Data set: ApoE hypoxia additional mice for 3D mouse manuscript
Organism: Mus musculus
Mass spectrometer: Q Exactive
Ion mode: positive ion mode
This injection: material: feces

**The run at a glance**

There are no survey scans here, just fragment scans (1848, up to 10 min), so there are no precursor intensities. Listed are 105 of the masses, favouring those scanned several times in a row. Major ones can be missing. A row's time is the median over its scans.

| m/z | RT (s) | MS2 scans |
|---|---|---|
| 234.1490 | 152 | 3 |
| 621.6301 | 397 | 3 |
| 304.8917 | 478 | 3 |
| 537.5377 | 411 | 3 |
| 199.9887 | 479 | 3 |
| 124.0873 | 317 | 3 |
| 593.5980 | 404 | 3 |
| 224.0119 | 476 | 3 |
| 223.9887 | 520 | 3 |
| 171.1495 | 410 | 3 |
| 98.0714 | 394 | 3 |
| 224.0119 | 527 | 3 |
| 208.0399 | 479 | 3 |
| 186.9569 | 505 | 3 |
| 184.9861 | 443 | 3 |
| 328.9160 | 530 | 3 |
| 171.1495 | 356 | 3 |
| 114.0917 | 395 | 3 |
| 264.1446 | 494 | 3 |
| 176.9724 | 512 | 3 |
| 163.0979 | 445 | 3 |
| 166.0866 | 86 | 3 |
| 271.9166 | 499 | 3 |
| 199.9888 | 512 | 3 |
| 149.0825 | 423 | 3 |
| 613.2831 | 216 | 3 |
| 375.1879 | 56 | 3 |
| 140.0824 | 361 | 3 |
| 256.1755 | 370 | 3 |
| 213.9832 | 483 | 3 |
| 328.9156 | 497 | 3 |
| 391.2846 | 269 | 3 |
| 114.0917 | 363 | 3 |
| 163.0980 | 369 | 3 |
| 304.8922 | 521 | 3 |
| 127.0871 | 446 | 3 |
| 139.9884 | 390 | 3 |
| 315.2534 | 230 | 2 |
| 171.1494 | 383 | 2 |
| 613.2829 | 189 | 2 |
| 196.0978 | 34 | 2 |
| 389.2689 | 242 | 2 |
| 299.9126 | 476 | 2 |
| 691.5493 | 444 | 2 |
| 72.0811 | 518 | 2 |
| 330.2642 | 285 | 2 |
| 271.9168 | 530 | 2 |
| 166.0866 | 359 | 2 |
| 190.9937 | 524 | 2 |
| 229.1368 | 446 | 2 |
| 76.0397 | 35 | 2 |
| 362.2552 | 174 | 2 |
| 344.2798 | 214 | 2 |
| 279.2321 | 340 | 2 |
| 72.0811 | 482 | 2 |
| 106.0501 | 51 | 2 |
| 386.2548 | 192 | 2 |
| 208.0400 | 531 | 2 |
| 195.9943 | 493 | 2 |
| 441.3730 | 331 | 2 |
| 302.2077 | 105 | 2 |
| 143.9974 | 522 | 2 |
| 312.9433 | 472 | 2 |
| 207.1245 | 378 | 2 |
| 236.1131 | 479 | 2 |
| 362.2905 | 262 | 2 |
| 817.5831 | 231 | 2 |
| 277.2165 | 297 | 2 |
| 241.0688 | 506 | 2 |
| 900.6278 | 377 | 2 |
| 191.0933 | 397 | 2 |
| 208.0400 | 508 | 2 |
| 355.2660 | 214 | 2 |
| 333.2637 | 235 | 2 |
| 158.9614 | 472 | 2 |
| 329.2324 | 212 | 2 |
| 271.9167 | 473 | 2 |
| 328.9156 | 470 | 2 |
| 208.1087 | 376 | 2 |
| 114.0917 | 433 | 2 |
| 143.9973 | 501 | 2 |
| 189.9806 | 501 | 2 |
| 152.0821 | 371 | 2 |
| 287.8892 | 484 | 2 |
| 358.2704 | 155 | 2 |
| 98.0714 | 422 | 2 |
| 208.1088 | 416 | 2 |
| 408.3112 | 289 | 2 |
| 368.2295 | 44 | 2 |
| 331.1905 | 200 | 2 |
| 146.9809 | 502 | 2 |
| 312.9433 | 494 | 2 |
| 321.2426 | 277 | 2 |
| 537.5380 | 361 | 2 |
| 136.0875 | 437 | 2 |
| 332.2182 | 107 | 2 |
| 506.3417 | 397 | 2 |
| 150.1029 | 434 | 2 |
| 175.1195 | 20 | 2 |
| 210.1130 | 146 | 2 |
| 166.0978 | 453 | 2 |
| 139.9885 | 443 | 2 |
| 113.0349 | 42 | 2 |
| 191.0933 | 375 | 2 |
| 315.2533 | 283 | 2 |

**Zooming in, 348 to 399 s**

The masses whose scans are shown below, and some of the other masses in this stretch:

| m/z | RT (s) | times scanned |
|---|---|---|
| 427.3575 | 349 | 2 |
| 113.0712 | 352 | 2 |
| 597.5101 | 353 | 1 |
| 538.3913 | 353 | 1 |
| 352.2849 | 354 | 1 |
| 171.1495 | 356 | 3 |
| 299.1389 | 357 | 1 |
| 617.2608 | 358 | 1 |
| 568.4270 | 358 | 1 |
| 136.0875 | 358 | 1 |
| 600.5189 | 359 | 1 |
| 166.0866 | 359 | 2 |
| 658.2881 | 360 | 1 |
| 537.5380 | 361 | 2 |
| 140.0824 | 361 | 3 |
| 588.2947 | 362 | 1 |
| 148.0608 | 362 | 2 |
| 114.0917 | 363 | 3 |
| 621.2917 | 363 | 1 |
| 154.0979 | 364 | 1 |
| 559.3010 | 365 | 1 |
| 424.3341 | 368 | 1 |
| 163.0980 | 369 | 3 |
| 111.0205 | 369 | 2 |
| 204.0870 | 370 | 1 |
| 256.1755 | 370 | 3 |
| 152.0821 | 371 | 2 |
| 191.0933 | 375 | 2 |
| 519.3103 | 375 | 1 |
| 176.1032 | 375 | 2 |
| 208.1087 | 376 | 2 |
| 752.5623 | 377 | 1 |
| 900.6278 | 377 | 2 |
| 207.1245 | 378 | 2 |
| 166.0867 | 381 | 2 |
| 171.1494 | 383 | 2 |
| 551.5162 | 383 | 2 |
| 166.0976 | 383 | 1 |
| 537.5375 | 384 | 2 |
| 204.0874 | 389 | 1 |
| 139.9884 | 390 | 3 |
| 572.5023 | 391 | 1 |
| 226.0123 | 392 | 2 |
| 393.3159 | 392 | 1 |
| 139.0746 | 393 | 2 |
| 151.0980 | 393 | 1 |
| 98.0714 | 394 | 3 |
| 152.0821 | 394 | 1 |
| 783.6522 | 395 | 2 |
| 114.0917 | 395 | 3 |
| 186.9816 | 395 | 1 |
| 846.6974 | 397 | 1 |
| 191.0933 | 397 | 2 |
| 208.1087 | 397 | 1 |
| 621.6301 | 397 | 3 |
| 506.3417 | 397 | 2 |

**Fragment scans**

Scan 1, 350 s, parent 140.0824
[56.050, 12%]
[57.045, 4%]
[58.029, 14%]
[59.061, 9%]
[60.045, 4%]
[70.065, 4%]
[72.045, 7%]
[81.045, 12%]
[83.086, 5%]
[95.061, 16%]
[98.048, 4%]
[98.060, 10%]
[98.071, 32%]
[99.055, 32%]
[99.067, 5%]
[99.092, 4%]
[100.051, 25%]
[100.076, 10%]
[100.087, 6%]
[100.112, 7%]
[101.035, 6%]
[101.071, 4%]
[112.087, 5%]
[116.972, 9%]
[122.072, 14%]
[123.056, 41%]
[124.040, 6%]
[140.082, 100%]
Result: Ion formula C6H10N3O+; adduct and structure open.
Peaks: 140.082 C6H10N3O+ (precursor); 123.056 C6H7N2O+; 122.072 C6H8N3+; 112.087 C5H10N3+; 101.071 C4H9N2O+; 100.076 C5H10NO+; 100.051 C3H6N3O+; 99.055 C4H7N2O+; 98.071 C4H8N3+; 98.060 C5H8NO+; 95.061 C5H7N2+; 81.045 C4H5N2+; 72.045 C3H6NO+; 70.065 C4H8N+; 60.045 C2H6NO+; 59.061 C2H7N2+; 58.029 C2H4NO+; 57.045 C2H5N2+; 56.050 C3H6N+

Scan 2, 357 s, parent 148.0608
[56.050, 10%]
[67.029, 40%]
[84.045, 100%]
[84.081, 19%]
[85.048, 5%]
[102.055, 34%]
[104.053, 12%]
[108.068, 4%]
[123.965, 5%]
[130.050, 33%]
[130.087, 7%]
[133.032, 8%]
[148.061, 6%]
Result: Best structure, with high confidence: glutamic acid, NC(CCC(=O)O)C(=O)O (C5H9NO4, [M+H]+).
Chance of each structure for C5H9NO4 [M+H]+: glutamic acid, NC(CCC(=O)O)C(=O)O (0.92); none of these (0.08)
Peaks: 148.061 C5H10NO4+ (precursor); 130.050 C5H8NO3+; 102.055 C4H8NO2+; 84.045 C4H6NO+; 56.050 C3H6N+

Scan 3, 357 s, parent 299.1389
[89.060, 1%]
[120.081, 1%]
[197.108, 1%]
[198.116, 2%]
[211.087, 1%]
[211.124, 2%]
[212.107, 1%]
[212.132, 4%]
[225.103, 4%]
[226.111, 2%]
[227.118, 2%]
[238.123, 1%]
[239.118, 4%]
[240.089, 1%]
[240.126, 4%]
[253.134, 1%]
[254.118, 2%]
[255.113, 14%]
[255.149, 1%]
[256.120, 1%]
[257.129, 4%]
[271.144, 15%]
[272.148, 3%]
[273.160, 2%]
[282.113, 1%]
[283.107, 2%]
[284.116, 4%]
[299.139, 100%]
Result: Ion formula probably C17H19N2O3+.
Peaks: 299.139 C17H19N2O3+ (precursor); 284.116 C16H16N2O3+•; 282.113 C17H16NO3+; 271.144 C16H19N2O2+; 257.129 C15H17N2O2+; 255.149 C16H19N2O+; 255.113 C15H15N2O2+; 254.118 C16H16NO2+; 253.134 C16H17N2O+; 240.126 C15H16N2O+•; 239.118 C15H15N2O+; 238.123 C16H16NO+; 227.118 C14H15N2O+; 226.111 C14H14N2O+•; 225.103 C14H13N2O+; 212.132 C14H16N2+•; 212.107 C14H14NO+; 211.124 C14H15N2+; 211.087 C13H11N2O+; 198.116 C13H14N2+•; 197.108 C13H13N2+; 120.081 C8H10N+

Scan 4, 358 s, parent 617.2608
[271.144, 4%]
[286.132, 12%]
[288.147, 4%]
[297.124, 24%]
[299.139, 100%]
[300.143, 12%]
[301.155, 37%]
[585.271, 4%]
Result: Ion formula probably C33H37N4O8+.
Peaks: 301.155 C17H21N2O3+; 299.139 C17H19N2O3+; 297.124 C17H17N2O3+; 286.132 C16H18N2O3+•; 271.144 C16H19N2O2+

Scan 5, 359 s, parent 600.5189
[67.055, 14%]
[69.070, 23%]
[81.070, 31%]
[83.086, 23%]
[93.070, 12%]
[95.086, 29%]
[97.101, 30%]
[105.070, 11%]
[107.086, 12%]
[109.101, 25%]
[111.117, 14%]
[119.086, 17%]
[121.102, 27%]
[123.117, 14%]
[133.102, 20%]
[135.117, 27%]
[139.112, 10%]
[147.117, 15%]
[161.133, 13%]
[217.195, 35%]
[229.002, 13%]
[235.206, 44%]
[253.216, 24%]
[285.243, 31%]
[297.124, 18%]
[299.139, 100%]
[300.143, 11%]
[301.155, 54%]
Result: Likely formula C35H66O6 ([M+NH4]+, ion C35H70NO6+).
Peaks: 285.243 C17H33O3+; 253.216 C16H29O2+; 235.206 C16H27O+; 217.195 C16H25+; 161.133 C12H17+; 147.117 C11H15+; 139.112 C9H15O+; 135.117 C10H15+; 133.102 C10H13+; 123.117 C9H15+; 121.102 C9H13+; 119.086 C9H11+; 111.117 C8H15+; 109.101 C8H13+; 107.086 C8H11+; 105.070 C8H9+; 97.101 C7H13+; 95.086 C7H11+; 93.070 C7H9+; 83.086 C6H11+; 81.070 C6H9+; 69.070 C5H9+; 67.055 C5H7+

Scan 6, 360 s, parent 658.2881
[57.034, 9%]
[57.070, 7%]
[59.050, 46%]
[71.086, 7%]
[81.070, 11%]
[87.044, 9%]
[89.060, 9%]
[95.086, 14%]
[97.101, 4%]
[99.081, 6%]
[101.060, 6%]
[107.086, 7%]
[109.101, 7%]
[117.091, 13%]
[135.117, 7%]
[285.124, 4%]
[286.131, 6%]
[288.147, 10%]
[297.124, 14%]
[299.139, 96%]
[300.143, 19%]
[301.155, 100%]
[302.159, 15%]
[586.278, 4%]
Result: Ion formula probably C35H40N5O8+. This ion alone may not settle the call.
Peaks: 301.155 C17H21N2O3+; 299.139 C17H19N2O3+; 297.124 C17H17N2O3+; 288.147 C14H18N5O2+; 286.131 C14H16N5O2+; 285.124 C16H17N2O3+; 135.117 C10H15+; 117.091 C6H13O2+; 109.101 C8H13+; 107.086 C8H11+; 101.060 C5H9O2+; 99.081 C6H11O+; 97.101 C7H13+; 95.086 C7H11+; 87.044 C4H7O2+; 81.070 C6H9+; 71.086 C5H11+; 59.050 C3H7O+; 57.070 C4H9+; 57.034 C3H5O+

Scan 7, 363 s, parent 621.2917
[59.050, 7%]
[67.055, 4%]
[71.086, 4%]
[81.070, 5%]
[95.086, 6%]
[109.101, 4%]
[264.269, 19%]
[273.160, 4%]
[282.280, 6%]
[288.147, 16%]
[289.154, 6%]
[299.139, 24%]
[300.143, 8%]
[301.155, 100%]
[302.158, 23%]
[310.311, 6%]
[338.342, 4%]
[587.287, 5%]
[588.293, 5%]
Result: Ion formula probably C33H41N4O8+.
Peaks: 301.155 C17H21N2O3+; 299.139 C17H19N2O3+; 288.147 C16H20N2O3+•; 273.160 C16H21N2O2+; 109.101 C8H13+; 95.086 C7H11+; 81.070 C6H9+; 71.086 C5H11+; 67.055 C5H7+; 59.050 C3H7O+

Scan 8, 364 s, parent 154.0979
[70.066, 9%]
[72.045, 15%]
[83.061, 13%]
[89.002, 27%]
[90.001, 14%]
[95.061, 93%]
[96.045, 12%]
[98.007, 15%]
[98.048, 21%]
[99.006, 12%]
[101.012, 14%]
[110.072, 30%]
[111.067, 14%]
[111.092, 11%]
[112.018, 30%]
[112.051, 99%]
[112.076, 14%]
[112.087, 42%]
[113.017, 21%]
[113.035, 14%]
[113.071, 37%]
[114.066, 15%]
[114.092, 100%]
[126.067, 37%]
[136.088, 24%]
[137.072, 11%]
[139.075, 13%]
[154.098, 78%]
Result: Ion formula C7H12N3O+; adduct and structure open.
Peaks: 154.098 C7H12N3O+ (precursor); 139.075 C6H9N3O+•; 137.072 C7H9N2O+; 136.088 C7H10N3+; 126.067 C5H8N3O+; 114.092 C6H12NO+; 114.066 C4H8N3O+; 113.071 C5H9N2O+; 112.087 C5H10N3+; 112.076 C6H10NO+; 112.051 C4H6N3O+; 111.092 C6H11N2+; 110.072 C5H8N3+; 96.045 C5H6NO+; 95.061 C5H7N2+; 83.061 C4H7N2+; 72.045 C3H6NO+; 70.066 C4H8N+

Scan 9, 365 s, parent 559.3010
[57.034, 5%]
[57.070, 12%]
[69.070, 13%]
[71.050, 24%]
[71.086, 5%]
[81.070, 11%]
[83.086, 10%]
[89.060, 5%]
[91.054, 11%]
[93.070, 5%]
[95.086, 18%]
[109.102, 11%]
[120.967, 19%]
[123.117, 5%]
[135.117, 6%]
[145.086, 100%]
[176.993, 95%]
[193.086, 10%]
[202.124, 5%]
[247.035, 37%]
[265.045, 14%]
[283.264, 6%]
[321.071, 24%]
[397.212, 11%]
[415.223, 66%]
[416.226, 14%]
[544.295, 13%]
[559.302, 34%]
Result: Small ions: 145.086 C7H13O3+, 135.117 C10H15+, 109.102 C8H13+, 95.086 C7H11+, 93.070 C7H9+, 91.054 C7H7+, 89.060 C4H9O2+, 83.086 C6H11+, 81.070 C6H9+, 71.086 C5H11+, 71.050 C4H7O+, 69.070 C5H9+, 57.070 C4H9+.

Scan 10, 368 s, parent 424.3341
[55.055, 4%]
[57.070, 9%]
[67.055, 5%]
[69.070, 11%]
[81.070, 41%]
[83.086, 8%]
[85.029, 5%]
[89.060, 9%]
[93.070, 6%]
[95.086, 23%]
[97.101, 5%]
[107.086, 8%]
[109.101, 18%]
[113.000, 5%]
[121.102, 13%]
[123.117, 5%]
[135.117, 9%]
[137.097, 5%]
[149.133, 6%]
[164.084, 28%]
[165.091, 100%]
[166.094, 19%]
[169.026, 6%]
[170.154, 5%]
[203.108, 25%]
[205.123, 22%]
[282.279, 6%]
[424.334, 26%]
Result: Level 4: C29H44O2+.
Peaks: 424.334 C29H44O2+ (precursor); 205.123 C13H17O2+; 203.108 C13H15O2+; 165.091 C10H13O2+; 164.084 C10H12O2+•; 149.133 C11H17+; 137.097 C9H13O+; 135.117 C10H15+; 123.117 C9H15+; 121.102 C9H13+; 109.101 C8H13+; 107.086 C8H11+; 97.101 C7H13+; 95.086 C7H11+; 93.070 C7H9+; 85.029 C4H5O2+; 83.086 C6H11+; 81.070 C6H9+; 69.070 C5H9+; 67.055 C5H7+; 57.070 C4H9+; 55.055 C4H7+

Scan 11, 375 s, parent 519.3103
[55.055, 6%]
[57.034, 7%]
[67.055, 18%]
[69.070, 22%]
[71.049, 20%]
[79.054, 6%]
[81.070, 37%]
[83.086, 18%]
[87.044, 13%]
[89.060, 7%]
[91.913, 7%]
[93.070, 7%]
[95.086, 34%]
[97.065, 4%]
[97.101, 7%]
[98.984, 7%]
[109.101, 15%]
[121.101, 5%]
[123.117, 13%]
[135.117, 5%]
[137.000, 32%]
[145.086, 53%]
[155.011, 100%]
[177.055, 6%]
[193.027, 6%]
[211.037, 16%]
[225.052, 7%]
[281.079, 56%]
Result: Small ions: 145.086 C7H13O3+, 123.117 C9H15+, 121.101 C9H13+, 109.101 C8H13+, 97.101 C7H13+, 95.086 C7H11+, 93.070 C7H9+, 89.060 C4H9O2+, 87.044 C4H7O2+, 83.086 C6H11+, 81.070 C6H9+, 79.054 C6H7+, 71.049 C4H7O+, 69.070 C5H9+, 67.055 C5H7+, 57.034 C3H5O+, 55.055 C4H7+.

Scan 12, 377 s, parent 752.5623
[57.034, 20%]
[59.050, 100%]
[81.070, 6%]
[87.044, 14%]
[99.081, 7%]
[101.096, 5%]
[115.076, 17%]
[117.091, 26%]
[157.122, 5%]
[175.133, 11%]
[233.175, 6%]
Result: Ranked ion formulas (unconfirmed): C50H74NO4+ 0.40; C43H79NO7P+ 0.10. Small ions: 117.091 C6H13O2+, 115.076 C6H11O2+, 101.096 C6H13O+, 99.081 C6H11O+, 87.044 C4H7O2+, 81.070 C6H9+, 59.050 C3H7O+, 57.034 C3H5O+.

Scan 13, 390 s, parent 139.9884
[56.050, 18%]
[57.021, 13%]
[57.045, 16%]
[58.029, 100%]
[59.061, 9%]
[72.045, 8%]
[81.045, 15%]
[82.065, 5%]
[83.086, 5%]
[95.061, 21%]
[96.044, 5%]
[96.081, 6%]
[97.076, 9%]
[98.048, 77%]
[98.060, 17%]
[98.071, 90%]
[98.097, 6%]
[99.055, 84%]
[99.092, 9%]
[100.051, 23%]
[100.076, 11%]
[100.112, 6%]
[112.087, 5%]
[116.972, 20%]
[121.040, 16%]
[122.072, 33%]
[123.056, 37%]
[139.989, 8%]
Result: Not annotated.

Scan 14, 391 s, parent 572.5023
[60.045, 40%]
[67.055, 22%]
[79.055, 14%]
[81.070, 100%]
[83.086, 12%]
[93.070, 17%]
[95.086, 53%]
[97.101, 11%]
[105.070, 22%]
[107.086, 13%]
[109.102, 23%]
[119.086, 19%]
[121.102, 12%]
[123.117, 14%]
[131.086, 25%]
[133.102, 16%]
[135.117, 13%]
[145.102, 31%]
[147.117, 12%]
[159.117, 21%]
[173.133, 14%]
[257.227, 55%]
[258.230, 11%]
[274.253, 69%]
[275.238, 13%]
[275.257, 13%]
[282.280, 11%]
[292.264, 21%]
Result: Ion formula probably C37H66NO3+.
Peaks: 292.264 C19H34NO+; 282.280 C18H36NO+; 275.238 C19H31O+; 274.253 C19H32N+; 257.227 C19H29+; 173.133 C13H17+; 159.117 C12H15+; 147.117 C11H15+; 145.102 C11H13+; 135.117 C10H15+; 133.102 C10H13+; 131.086 C10H11+; 123.117 C9H15+; 121.102 C9H13+; 119.086 C9H11+; 109.102 C8H13+; 107.086 C8H11+; 105.070 C8H9+; 97.101 C7H13+; 95.086 C7H11+; 93.070 C7H9+; 83.086 C6H11+; 81.070 C6H9+; 79.055 C6H7+; 67.055 C5H7+; 60.045 C2H6NO+

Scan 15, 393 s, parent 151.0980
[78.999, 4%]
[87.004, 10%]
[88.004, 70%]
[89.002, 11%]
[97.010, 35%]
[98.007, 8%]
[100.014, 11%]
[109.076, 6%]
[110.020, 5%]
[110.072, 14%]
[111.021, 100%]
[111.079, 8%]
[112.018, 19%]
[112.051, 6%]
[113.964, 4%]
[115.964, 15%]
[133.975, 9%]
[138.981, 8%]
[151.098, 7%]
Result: Ion formula probably C7H11N4+. This spectrum alone may not be enough to confirm it. Some main peaks are unassigned, so the spectrum may be mixed.

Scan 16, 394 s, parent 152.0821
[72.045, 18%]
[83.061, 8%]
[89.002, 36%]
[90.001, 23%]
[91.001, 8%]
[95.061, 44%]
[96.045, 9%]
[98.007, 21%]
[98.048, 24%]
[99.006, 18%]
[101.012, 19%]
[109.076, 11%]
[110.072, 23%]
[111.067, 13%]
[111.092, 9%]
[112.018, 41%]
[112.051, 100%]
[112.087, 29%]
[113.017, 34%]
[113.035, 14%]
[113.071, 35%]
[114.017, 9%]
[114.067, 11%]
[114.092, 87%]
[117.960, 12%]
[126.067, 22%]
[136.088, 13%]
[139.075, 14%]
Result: Ion formula probably C7H10N3O+.
Peaks: 139.075 C6H9N3O+•; 126.067 C5H8N3O+; 114.067 C4H8N3O+; 113.071 C5H9N2O+; 112.051 C4H6N3O+; 110.072 C5H8N3+; 109.076 C6H9N2+; 96.045 C5H6NO+; 95.061 C5H7N2+; 83.061 C4H7N2+; 72.045 C3H6NO+

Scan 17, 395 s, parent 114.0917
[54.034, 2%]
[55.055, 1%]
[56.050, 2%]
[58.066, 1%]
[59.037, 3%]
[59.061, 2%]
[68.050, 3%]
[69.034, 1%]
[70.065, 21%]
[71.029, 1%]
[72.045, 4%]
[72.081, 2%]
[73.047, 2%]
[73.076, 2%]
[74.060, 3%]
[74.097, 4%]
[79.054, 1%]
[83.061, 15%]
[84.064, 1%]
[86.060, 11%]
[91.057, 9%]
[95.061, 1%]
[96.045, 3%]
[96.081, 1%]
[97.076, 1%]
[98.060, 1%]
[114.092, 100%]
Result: Likely formula C6H11NO ([M+H]+, ion C6H12NO+).
Chance of each structure for C6H11NO [M+H]+: Caprolactam, OC1=NCCCCC1 (0.47); 3-iminohexan-2-one, CCCC(=N)C(C)=O (0.06); none of these (0.47)
Peaks: 114.092 C6H12NO+ (precursor); 98.060 C5H8NO+; 96.081 C6H10N+; 86.060 C4H8NO+; 79.054 C6H7+; 74.060 C3H8NO+; 72.081 C4H10N+; 72.045 C3H6NO+; 70.065 C4H8N+; 69.034 C4H5O+; 68.050 C4H6N+; 58.066 C3H8N+; 56.050 C3H6N+; 55.055 C4H7+; 54.034 C3H4N+

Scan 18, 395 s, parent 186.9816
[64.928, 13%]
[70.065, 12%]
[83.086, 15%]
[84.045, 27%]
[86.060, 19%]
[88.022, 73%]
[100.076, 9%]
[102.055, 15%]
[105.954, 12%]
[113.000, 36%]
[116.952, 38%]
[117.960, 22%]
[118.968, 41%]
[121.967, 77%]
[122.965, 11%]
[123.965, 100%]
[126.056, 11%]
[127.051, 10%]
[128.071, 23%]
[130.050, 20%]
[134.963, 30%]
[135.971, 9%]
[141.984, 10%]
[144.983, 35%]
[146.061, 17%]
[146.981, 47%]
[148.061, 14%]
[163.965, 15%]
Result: Likely inorganic or metal-containing ion. A better scan would help confirm this.

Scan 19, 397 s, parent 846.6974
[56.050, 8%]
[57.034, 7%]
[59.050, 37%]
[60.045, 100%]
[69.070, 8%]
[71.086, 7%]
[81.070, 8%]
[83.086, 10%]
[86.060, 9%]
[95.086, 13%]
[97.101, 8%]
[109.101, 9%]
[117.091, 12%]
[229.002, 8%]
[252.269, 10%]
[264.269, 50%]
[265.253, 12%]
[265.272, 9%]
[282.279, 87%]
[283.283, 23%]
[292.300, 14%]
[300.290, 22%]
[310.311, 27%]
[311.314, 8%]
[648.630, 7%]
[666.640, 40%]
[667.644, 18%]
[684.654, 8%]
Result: Small ions: 117.091 C6H13O2+, 109.101 C8H13+, 97.101 C7H13+, 95.086 C7H11+, 86.060 C4H8NO+, 83.086 C6H11+, 81.070 C6H9+, 71.086 C5H11+, 69.070 C5H9+, 60.045 C2H6NO+, 59.050 C3H7O+, 57.034 C3H5O+, 56.050 C3H6N+.

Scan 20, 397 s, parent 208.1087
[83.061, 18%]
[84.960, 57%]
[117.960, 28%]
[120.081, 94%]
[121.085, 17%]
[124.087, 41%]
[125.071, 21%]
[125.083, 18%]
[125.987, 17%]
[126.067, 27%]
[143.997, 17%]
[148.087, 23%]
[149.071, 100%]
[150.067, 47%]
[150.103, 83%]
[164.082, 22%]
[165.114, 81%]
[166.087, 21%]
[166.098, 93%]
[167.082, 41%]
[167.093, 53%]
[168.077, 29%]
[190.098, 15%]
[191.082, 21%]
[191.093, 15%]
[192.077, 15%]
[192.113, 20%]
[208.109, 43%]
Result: Ion formula probably C10H14N3O2+. This spectrum alone may not be enough to confirm it.
Peaks: 208.109 C10H14N3O2+ (precursor); 192.077 C9H10N3O2+; 191.082 C10H11N2O2+; 190.098 C10H12N3O+; 168.077 C7H10N3O2+; 167.082 C8H11N2O2+; 166.098 C8H12N3O+; 166.087 C9H12NO2+; 164.082 C8H10N3O+; 150.103 C8H12N3+; 150.067 C7H8N3O+; 149.071 C8H9N2O+; 148.087 C8H10N3+; 126.067 C5H8N3O+; 125.071 C6H9N2O+; 124.087 C6H10N3+; 120.081 C8H10N+; 83.061 C4H7N2+

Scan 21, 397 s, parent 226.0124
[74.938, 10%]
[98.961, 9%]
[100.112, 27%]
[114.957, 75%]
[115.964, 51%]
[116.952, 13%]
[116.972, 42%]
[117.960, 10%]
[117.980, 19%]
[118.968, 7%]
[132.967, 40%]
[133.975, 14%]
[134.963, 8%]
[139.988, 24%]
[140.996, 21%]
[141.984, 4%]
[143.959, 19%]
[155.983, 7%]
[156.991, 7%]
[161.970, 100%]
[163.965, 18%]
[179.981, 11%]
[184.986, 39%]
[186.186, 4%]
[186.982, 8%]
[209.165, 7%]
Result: Likely inorganic or metal-containing ion.

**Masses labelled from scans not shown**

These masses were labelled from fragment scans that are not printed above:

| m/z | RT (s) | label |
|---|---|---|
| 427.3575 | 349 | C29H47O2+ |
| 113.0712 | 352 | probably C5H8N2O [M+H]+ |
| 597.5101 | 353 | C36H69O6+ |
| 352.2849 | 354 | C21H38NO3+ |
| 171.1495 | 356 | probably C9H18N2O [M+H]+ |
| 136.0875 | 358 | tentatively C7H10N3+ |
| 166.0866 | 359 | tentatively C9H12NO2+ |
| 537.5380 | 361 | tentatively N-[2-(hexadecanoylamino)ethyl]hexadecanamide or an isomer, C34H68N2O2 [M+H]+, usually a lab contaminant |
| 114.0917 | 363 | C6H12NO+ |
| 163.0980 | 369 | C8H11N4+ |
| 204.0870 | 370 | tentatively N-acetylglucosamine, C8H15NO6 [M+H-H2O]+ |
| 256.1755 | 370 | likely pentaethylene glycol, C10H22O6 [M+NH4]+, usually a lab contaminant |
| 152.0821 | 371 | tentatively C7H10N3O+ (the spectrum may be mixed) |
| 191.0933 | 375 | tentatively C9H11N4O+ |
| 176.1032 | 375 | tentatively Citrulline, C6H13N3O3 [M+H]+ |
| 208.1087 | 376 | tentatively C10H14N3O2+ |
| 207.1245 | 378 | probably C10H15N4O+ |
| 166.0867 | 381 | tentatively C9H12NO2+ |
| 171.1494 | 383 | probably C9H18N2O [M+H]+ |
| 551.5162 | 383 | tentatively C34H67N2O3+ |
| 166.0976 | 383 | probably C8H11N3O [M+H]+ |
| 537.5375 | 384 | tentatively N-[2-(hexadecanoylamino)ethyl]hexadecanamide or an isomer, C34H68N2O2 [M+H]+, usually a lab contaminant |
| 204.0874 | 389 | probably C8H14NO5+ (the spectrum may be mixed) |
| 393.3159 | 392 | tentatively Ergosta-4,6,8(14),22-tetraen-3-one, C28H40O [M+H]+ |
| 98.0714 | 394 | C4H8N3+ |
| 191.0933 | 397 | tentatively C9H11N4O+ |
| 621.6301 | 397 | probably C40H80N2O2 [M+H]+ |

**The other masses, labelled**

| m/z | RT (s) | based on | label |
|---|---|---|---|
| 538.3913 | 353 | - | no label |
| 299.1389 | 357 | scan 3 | tentatively C17H19N2O3+ |
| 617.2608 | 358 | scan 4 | tentatively C33H37N4O8+ |
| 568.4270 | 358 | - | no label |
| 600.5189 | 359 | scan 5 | probably C35H66O6 [M+NH4]+ |
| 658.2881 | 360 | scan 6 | tentatively C35H40N5O8+ |
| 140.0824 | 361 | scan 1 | C6H10N3O+ |
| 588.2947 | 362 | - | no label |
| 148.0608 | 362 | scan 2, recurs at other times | glutamic acid, C5H9NO4 [M+H]+ (perhaps background, or a peak's tail) |
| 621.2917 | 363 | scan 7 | tentatively C33H41N4O8+ |
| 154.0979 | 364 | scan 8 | C7H12N3O+ |
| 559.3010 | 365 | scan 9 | no label |
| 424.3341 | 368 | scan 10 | C29H44O2+ |
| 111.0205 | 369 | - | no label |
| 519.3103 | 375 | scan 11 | no label |
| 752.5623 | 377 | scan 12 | no label |
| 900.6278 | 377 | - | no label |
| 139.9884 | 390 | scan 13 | no label |
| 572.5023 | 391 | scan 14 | tentatively C37H66NO3+ |
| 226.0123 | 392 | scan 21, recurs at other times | probably an inorganic or metal-containing ion (perhaps background, or a peak's tail) |
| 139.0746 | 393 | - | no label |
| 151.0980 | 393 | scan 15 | tentatively C7H11N4+ (the spectrum may be mixed) |
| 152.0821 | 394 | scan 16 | tentatively C7H10N3O+ |
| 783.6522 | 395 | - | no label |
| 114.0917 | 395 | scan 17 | probably C6H11NO [M+H]+ |
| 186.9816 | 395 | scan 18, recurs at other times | probably an inorganic or metal-containing ion (perhaps background, or a peak's tail) |
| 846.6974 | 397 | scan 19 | no label |
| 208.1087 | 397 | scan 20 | tentatively C10H14N3O2+ |
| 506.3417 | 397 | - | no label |